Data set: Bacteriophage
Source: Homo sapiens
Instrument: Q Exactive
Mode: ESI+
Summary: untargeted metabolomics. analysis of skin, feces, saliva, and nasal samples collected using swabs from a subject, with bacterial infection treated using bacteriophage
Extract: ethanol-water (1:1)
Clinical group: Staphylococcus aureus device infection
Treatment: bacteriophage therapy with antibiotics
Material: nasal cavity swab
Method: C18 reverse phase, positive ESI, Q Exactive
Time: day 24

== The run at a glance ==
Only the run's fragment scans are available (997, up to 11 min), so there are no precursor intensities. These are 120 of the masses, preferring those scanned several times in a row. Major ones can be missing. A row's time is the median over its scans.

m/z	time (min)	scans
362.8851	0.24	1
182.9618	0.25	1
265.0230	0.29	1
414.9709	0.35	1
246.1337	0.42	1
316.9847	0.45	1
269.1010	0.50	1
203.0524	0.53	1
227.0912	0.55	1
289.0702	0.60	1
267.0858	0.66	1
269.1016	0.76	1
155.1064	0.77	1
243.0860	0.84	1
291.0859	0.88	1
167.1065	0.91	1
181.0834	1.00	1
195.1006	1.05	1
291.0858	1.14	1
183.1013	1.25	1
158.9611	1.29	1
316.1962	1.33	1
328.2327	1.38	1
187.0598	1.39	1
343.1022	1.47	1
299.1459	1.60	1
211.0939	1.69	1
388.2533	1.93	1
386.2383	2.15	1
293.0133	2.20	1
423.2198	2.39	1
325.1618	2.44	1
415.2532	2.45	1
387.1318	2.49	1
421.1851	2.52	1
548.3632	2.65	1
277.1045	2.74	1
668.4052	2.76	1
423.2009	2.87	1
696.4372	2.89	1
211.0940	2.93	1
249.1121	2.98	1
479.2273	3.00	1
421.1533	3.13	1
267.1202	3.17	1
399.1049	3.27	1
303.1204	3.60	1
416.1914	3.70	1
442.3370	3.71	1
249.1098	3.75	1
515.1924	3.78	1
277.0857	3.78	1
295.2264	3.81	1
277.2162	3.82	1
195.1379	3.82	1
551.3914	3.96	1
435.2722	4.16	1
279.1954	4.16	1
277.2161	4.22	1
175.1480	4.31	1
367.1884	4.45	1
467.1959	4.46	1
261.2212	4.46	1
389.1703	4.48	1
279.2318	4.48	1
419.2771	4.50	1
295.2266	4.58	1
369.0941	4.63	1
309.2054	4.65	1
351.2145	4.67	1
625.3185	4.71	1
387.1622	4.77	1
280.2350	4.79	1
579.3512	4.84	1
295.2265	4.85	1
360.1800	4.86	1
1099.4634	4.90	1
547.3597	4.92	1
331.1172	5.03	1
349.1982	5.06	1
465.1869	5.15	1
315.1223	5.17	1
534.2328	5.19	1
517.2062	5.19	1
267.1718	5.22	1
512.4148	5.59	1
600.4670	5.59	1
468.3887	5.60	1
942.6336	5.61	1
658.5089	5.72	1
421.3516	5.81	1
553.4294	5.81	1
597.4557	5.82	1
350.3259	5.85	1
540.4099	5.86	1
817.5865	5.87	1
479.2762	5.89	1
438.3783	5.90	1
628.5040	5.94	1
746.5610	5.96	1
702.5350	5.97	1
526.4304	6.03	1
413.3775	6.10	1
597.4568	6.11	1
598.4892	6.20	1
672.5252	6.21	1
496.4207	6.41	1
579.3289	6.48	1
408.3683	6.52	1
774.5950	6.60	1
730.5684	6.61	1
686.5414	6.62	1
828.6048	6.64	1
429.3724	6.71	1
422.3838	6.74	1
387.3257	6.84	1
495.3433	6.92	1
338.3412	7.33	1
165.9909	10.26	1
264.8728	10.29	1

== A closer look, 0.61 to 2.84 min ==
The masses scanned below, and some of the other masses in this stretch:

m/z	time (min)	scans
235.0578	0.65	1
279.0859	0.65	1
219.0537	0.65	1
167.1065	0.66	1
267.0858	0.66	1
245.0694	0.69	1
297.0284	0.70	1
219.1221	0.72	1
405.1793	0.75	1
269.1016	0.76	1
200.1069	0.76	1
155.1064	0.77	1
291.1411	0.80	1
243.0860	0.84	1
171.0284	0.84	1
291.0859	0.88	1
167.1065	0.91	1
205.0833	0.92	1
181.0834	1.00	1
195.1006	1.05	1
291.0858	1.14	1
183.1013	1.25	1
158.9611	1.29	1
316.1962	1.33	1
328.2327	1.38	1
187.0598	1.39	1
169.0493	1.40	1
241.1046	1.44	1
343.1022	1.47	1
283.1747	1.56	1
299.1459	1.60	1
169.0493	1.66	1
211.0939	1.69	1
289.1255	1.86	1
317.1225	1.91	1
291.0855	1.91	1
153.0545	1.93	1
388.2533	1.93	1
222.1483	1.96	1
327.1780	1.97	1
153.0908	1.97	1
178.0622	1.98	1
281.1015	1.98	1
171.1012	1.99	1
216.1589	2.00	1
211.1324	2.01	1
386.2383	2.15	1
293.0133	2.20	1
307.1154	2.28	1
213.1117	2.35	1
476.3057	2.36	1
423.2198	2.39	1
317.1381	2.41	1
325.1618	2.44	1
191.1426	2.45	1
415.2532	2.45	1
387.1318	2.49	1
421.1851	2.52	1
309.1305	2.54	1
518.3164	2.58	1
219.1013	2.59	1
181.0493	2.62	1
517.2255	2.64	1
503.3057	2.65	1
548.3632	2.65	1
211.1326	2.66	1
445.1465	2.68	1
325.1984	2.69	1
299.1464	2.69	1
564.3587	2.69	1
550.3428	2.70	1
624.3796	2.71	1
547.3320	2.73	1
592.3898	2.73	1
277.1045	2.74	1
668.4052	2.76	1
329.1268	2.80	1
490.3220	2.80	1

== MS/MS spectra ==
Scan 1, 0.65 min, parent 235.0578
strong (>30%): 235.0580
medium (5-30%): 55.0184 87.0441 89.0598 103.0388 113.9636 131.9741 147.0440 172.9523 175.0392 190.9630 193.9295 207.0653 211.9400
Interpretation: Fragments with one fitting formula: 103.0388 C4H7O3+, 89.0598 C4H9O2+, 87.0441 C4H7O2+, 55.0184 C3H3O+. Possible markers: 89.0598 (polyethylene glycol unit).

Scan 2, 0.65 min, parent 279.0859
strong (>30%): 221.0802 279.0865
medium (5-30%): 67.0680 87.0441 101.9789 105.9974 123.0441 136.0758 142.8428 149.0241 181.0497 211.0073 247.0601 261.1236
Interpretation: Ion formula probably C14H15O6+. Another ion of the same compound would help confirm this.
Fragment ions:
- 87.0441 = C4H7O2+
- 123.0441 = C7H7O2+
- 149.0241 = C8H5O3+
- 181.0497 = C9H9O4+ (C5H6O2 lost)
- 221.0802 = C12H13O4+ (C2H2O2 lost)
- 247.0601 = C13H11O5+ (CH4O lost)
- 279.0865 = C14H15O6+ (precursor)

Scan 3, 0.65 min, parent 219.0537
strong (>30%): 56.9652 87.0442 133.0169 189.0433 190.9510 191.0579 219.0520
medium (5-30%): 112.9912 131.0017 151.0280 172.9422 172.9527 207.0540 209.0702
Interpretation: Probably not a sample metabolite as such: calcium adduct ion, CaC7H15O5+.

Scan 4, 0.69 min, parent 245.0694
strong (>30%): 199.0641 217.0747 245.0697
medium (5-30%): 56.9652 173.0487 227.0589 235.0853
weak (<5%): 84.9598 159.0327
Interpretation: Likely metal adduct ion.

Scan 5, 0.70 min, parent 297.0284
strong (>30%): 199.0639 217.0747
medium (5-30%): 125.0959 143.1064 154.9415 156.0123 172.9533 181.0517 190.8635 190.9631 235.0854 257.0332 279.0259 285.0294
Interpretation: Unassigned.

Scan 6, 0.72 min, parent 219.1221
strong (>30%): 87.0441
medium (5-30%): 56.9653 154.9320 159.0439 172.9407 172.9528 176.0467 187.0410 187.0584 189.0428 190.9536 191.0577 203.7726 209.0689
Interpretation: Ion formula probably C10H19O5+.
Fragment ions:
- 87.0441 = C4H7O2+

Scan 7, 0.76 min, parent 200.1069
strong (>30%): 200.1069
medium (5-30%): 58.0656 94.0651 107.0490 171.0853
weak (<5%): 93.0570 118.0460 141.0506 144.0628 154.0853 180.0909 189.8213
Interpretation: Ion C13H14NO+, likely [M+H]+ of C13H13NO; structure open.

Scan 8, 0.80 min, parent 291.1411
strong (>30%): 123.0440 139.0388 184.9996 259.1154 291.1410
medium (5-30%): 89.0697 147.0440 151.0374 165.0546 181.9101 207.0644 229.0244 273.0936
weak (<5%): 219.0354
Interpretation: Precursor loses CH4O to 259.1154. Fragments with one fitting formula: 123.0440 C7H7O2+.

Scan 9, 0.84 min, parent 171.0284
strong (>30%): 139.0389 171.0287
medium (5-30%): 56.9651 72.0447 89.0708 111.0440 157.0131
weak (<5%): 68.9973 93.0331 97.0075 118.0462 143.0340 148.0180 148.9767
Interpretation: Ion formula probably C7H7O5+. This spectrum alone may not be enough to confirm it.

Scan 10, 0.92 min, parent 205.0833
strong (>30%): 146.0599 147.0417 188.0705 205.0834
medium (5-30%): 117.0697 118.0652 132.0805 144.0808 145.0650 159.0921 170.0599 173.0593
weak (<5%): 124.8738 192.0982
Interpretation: Ion formula probably C10H14NaO3+. This scan alone may not settle the call.

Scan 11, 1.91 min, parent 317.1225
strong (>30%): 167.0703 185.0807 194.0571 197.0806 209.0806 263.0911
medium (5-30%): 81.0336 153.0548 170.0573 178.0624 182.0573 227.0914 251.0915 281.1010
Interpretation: Ion C14H21O8+, likely [M+H]+ of C14H20O8; structure open.
Fragment ions:
- 81.0336 = C5H5O+
- 153.0548 = C8H9O3+
- 167.0703 = C9H11O3+
- 170.0573 = C8H10O4+•
- 178.0624 = C10H10O3+•
- 182.0573 = C9H10O4+•
- 185.0807 = C9H13O4+
- 194.0571 = C10H10O4+•
- 197.0806 = C10H13O4+
- 209.0806 = C11H13O4+
- 227.0914 = C11H15O5+ (C3H6O3 lost)
- 251.0915 = C13H15O5+
- 263.0911 = C14H15O5+ (3 H2O lost)
- 281.1010 = C14H17O6+ (2 H2O lost)

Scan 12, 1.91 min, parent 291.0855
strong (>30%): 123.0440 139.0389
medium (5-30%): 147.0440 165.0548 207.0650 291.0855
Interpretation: Neutral formula C15H14O6 ([M+H]+); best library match epicatechin, SMILES Oc1cc(O)c2c(c1)OC(c1ccc(O)c(O)c1)C(O)C2. Alternative with the same formula: 3`,4,4`,5,7-Pentahydroxyflavan (Oc1cc(O)c2c(c1)OC(c1ccc(O)c(O)c1)CC2O).
Fragment ions:
- 123.0440 = C7H7O2+
- 139.0389 = C7H7O3+
- 147.0440 = C9H7O2+
- 165.0548 = C9H9O3+
- 207.0650 = C11H11O4+ (C4H4O2 lost)
- 291.0855 = C15H15O6+ (precursor)

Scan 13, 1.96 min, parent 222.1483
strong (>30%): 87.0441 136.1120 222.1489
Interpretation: The ion is C13H20NO2+.
Fragment ions:
- 87.0441 = C4H7O2+
- 136.1120 = C9H14N+ (C4H6O2 lost)
- 222.1489 = C13H20NO2+ (precursor)

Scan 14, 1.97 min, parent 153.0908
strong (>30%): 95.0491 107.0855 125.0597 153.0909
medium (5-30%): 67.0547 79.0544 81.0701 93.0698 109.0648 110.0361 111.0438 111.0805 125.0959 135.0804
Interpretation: The ion is C9H13O2+.
Fragment ions:
- 67.0547 = C5H7+ (C4H6O2 lost)
- 79.0544 = C6H7+ (C3H6O2 lost)
- 81.0701 = C6H9+ (C3H4O2 lost)
- 93.0698 = C7H9+ (C2H4O2 lost)
- 95.0491 = C6H7O+ (C3H6O lost)
- 107.0855 = C8H11+ (CH2O2 lost)
- 109.0648 = C7H9O+ (C2H4O lost)
- 110.0361 = C6H6O2+•
- 111.0438 = C6H7O2+ (C3H6 lost)
- 111.0805 = C7H11O+ (C2H2O lost)
- 125.0597 = C7H9O2+ (C2H4 lost)
- 125.0959 = C8H13O+ (CO lost)
- 135.0804 = C9H11O+ (H2O lost)
- 153.0909 = C9H13O2+ (precursor)

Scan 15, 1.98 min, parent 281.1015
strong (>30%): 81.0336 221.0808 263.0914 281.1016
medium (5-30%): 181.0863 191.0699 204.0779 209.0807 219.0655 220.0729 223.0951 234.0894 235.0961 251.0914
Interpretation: Comes out with scan 11, and the two masses fit one molecule, C14H20O8, as [M+H]+ there and [M+H-2H2O]+ here. So this ion is probably C14H17O6+.
Fragment ions:
- 81.0336 = C5H5O+
- 181.0863 = C10H13O3+
- 191.0699 = C11H11O3+ (C3H6O3 lost)
- 204.0779 = C12H12O3+•
- 209.0807 = C11H13O4+ (C3H4O2 lost)
- 219.0655 = C12H11O4+ (C2H6O2 lost)
- 220.0729 = C12H12O4+•
- 221.0808 = C12H13O4+ (C2H4O2 lost)
- 234.0894 = C13H14O4+•
- 235.0961 = C13H15O4+ (CH2O2 lost)
- 251.0914 = C13H15O5+ (CH2O lost)
- 263.0914 = C14H15O5+ (H2O lost)
- 281.1016 = C14H17O6+ (precursor)

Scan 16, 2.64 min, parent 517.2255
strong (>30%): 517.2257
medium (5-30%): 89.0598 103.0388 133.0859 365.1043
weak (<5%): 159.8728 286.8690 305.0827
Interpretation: Ion C22H38NaO12+, likely [M+Na]+ of C22H38O12; structure open.
Fragment ions:
- 89.0598 = C4H9O2+
- 103.0388 = C4H7O3+
- 133.0859 = C6H13O3+
- 365.1043 = C12H22NaO11+
- 517.2257 = C22H38NaO12+ (precursor)

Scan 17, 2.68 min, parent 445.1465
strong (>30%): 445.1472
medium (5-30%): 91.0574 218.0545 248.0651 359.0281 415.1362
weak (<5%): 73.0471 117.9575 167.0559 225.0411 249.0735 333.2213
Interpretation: Ion C21H26NaO9+, likely [M+Na]+ of C21H26O9; structure open. This scan alone may not settle the call.
Chance of each structure for C21H26O9 [M+Na]+:
- COc1cc(C(O)C(CO)Oc2c(OC)cc(C(=O)CCO)cc2OC)ccc1O, p=41%
- none of these, p=59%
Fragment ions:
- 167.0559 = C5H11O6+
- 218.0545 = C10H11NaO4+•
- 248.0651 = C11H13NaO5+•
- 249.0735 = C11H14NaO5+
- 415.1362 = C20H24NaO8+ (CH2O lost)
- 445.1472 = C21H26NaO9+ (precursor)

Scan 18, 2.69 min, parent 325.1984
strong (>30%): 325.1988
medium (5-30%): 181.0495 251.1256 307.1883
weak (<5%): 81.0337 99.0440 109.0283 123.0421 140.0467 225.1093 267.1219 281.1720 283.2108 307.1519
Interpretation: Ion formula probably C16H30NaO5+. This scan alone may not settle the call.
Fragment ions:
- 81.0337 = C5H5O+
- 99.0440 = C5H7O2+
- 109.0283 = C6H5O2+
- 123.0421 = C5H8NaO2+
- 225.1093 = C10H18NaO4+
- 251.1256 = C12H20NaO4+ (C4H10O lost)
- 281.1720 = C14H26NaO4+ (C2H4O lost)
- 307.1883 = C16H28NaO4+ (H2O lost)
- 325.1988 = C16H30NaO5+ (precursor)

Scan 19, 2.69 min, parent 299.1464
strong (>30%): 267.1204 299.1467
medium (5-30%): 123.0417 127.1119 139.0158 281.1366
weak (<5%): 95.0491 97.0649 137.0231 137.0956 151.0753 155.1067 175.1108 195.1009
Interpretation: Ion formula probably C13H24NaO6+.
Fragment ions:
- 95.0491 = C6H7O+
- 97.0649 = C6H9O+
- 123.0417 = C5H8NaO2+
- 127.1119 = C8H15O+
- 137.0231 = C7H5O3+
- 137.0956 = C9H13O+
- 151.0753 = C9H11O2+
- 155.1067 = C9H15O2+
- 175.1108 = C12H15O+
- 195.1009 = C11H15O3+
- 267.1204 = C12H20NaO5+ (CH4O lost)
- 281.1366 = C13H22NaO5+ (H2O lost)
- 299.1467 = C13H24NaO6+ (precursor)

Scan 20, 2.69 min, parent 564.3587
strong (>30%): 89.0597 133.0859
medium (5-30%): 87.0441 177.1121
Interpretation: Level 2: dodecaethylene glycol | C24H50O13 | [M+NH4]+ | C(COCCOCCOCCOCCOCCOCCO)OCCOCCOCCOCCOCCO Regioisomers cannot be ruled out by MS2. (Organic oxygen compounds / Organooxygen compounds).
Fragment ions:
- 87.0441 = C4H7O2+
- 89.0597 = C4H9O2+
- 133.0859 = C6H13O3+
- 177.1121 = C8H17O4+

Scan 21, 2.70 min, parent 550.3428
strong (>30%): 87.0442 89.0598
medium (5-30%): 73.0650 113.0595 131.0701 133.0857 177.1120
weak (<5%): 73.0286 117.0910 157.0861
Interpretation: Ion C23H52NO13+, likely [M+NH4]+ of C23H48O13; structure open.
Fragment ions:
- 73.0286 = C3H5O2+
- 73.0650 = C4H9O+
- 87.0442 = C4H7O2+
- 89.0598 = C4H9O2+
- 113.0595 = C6H9O2+
- 117.0910 = C6H13O2+
- 131.0701 = C6H11O3+
- 133.0857 = C6H13O3+
- 157.0861 = C8H13O3+
- 177.1120 = C8H17O4+

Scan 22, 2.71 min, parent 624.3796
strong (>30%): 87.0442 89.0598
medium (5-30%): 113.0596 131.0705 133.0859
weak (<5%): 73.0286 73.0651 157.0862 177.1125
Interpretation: Fragments with one fitting formula: 133.0859 C6H13O3+, 131.0705 C6H11O3+, 113.0596 C6H9O2+, 89.0598 C4H9O2+, 87.0442 C4H7O2+. Possible markers: 133.0859 (polyethylene glycol unit), 89.0598 (polyethylene glycol unit).

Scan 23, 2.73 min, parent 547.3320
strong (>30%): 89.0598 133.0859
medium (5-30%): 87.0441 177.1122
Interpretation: Comes out with scan 20, and together they fit one molecule, C24H50O13, as [M+NH4]+ there and [M+H]+ here. Tentatively dodecaethylene glycol, OCCOCCOCCOCCOCCOCCOCCOCCOCCOCCOCCOCCO (C24H50O13, [M+H]+). Class: Organooxygen compounds.
Chance of each structure for C24H50O13 [M+H]+:
- dodecaethylene glycol, OCCOCCOCCOCCOCCOCCOCCOCCOCCOCCOCCOCCO, p=60%
- none of these, p=40%
Fragment ions:
- 87.0441 = C4H7O2+
- 89.0598 = C4H9O2+
- 133.0859 = C6H13O3+
- 177.1122 = C8H17O4+

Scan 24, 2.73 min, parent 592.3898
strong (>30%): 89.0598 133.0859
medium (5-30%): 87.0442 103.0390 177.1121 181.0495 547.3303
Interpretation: Ion C26H58NO13+, likely [M+NH4]+ of C26H54O13; structure open. Class: Organooxygen compounds.
Chance of each structure for C26H54O13 [M+NH4]+:
- CCOCCOCCOCCOCCOCCOCCOCCOCCOCCOCCOCCOCCO, p=43%
- OCCOCCOCCOCCOCCOCCCCOCCOCCOCCOCCOCCOCCO, p=5%
- none of these, p=52%
Fragment ions:
- 87.0442 = C4H7O2+
- 89.0598 = C4H9O2+
- 103.0390 = C4H7O3+
- 133.0859 = C6H13O3+
- 177.1121 = C8H17O4+
- 181.0495 = C9H9O4+
- 547.3303 = C24H51O13+ (C2H7N lost)

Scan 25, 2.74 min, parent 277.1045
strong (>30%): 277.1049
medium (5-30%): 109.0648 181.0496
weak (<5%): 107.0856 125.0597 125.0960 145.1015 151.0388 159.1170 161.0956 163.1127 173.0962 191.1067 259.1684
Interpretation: Ion formula probably C13H18NaO5+.
Fragment ions:
- 107.0856 = C8H11+
- 109.0648 = C7H9O+
- 125.0597 = C7H9O2+
- 125.0960 = C8H13O+
- 145.1015 = C11H13+
- 151.0388 = C8H7O3+
- 159.1170 = C12H15+
- 161.0956 = C11H13O+
- 173.0962 = C12H13O+
- 181.0496 = C9H9O4+ (C4H9NaO lost)
- 191.1067 = C12H15O2+ (CH3NaO3 lost)
- 277.1049 = C13H18NaO5+ (precursor)

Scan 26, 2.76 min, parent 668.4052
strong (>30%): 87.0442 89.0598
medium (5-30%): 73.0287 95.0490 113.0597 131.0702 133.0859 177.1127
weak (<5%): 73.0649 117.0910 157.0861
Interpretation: Fragments with one fitting formula: 133.0859 C6H13O3+, 131.0702 C6H11O3+, 113.0597 C6H9O2+, 95.0490 C6H7O+, 89.0598 C4H9O2+, 87.0442 C4H7O2+, 73.0287 C3H5O2+. Possible markers: 133.0859 (polyethylene glycol unit), 89.0598 (polyethylene glycol unit).

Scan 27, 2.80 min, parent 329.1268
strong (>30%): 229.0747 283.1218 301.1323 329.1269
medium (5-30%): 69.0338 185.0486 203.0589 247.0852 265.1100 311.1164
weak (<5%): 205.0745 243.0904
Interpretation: Likely metal adduct ion.

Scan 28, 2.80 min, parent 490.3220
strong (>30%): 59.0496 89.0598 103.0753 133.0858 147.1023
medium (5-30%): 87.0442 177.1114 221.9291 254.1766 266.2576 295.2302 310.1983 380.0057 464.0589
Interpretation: Likely COCCOCCOCCOCCOCCOCCOCCOCCOCCOCCO (C21H44O11, [M+NH4]+). Class: Organooxygen compounds.
Chance of each structure for C21H44O11 [M+NH4]+:
- COCCOCCOCCOCCOCCOCCOCCOCCOCCOCCO, p=72%
- none of these, p=28%
Fragment ions:
- 59.0496 = C3H7O+
- 87.0442 = C4H7O2+
- 89.0598 = C4H9O2+
- 103.0753 = C5H11O2+
- 133.0858 = C6H13O3+
- 147.1023 = C7H15O3+
- 177.1114 = C8H17O4+

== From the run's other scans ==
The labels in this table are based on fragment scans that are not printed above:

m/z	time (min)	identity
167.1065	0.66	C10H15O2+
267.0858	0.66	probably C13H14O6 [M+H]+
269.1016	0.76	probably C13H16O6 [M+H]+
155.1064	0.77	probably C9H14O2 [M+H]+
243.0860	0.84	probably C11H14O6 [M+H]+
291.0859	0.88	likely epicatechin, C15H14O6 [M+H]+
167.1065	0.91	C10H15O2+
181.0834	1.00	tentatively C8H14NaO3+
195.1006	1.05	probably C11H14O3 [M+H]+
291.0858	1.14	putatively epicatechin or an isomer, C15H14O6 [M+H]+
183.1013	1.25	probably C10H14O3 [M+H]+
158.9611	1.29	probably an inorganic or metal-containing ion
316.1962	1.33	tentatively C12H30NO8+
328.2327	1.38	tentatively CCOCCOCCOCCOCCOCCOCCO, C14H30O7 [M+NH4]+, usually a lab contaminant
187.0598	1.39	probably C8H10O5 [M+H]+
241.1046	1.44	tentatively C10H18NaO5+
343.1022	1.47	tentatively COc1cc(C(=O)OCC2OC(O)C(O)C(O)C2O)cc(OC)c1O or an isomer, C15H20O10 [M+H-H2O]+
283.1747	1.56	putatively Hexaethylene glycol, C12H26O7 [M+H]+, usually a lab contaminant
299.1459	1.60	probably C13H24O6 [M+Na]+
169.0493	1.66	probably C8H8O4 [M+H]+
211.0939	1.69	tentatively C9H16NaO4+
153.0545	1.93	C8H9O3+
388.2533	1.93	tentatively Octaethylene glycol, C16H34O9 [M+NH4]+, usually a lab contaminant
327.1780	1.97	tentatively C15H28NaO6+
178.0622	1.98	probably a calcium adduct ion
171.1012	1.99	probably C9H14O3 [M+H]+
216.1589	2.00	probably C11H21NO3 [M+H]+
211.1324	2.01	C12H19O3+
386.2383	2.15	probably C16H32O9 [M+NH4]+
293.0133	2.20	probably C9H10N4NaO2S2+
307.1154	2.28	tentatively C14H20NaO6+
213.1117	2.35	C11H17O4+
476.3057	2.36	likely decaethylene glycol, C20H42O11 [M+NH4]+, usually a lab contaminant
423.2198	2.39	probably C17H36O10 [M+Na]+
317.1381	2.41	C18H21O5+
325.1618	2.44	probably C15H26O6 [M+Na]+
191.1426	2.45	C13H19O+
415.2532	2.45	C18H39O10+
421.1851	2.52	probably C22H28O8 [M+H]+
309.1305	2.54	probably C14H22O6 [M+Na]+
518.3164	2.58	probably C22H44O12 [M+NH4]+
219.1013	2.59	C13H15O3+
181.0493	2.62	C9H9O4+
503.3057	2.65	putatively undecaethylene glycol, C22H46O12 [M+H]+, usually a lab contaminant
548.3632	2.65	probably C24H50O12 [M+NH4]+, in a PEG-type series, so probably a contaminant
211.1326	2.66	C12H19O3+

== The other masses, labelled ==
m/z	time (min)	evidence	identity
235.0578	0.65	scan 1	not assigned
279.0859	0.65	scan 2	tentatively C14H15O6+
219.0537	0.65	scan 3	probably a calcium adduct ion
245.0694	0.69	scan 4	probably a metal adduct ion
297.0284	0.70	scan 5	not assigned
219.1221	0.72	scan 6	tentatively C10H19O5+
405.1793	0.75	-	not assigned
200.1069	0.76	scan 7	probably C13H13NO [M+H]+
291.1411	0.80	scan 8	not assigned
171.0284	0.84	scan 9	tentatively C7H7O5+
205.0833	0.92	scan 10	tentatively C10H14NaO3+
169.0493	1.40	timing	probably [M+H-H2O]+ of the molecule that gives 187.0598 (C8H10O5)
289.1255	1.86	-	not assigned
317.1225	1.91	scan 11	probably C14H20O8 [M+H]+
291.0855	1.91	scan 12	putatively epicatechin or an isomer, C15H14O6 [M+H]+
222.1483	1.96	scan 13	C13H20NO2+
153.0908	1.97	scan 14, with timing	probably [M+H-H2O]+ of the molecule that gives 171.1012 (C9H14O3)
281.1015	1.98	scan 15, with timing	probably [M+H-2H2O]+ of the molecule that gives 317.1225 (C14H20O8)
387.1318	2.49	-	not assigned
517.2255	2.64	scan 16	probably C22H38O12 [M+Na]+
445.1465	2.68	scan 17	probably C21H26O9 [M+Na]+
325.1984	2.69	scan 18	tentatively C16H30NaO5+
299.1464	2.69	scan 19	tentatively C13H24NaO6+
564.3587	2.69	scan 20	putatively dodecaethylene glycol, C24H50O13 [M+NH4]+, usually a lab contaminant
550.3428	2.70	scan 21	probably C23H48O13 [M+NH4]+
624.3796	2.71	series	probably an ethoxylated polymer, one of a series with steps of C2H4O
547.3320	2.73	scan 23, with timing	probably [M+H]+ of the molecule that gives 564.3587 (putatively dodecaethylene glycol), usually a lab contaminant
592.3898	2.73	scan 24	probably C26H54O13 [M+NH4]+, in a PEG-type series, so probably a contaminant
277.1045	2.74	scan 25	tentatively C13H18NaO5+
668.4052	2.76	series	probably an ethoxylated polymer, one of a series with steps of C2H4O
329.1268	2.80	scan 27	probably a metal adduct ion
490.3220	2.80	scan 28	likely COCCOCCOCCOCCOCCOCCOCCOCCOCCOCCO, C21H44O11 [M+NH4]+, usually a lab contaminant

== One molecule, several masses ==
- At 1.39 min, 2 masses probably come from one molecule, C8H10O5: 187.0598 [M+H]+ and 169.0493 [M+H-H2O]+.
- At 1.91 min, 2 masses probably come from one molecule, C14H20O8: 317.1225 [M+H]+ and 281.1015 [M+H-2H2O]+.
- At 1.99 min, 2 masses probably come from one molecule, C9H14O3: 171.1012 [M+H]+ and 153.0908 [M+H-H2O]+.
- At 2.69 min, 2 masses probably come from one molecule, putatively dodecaethylene glycol (C24H50O13), usually a lab contaminant: 564.3587 [M+NH4]+ and 547.3320 [M+H]+.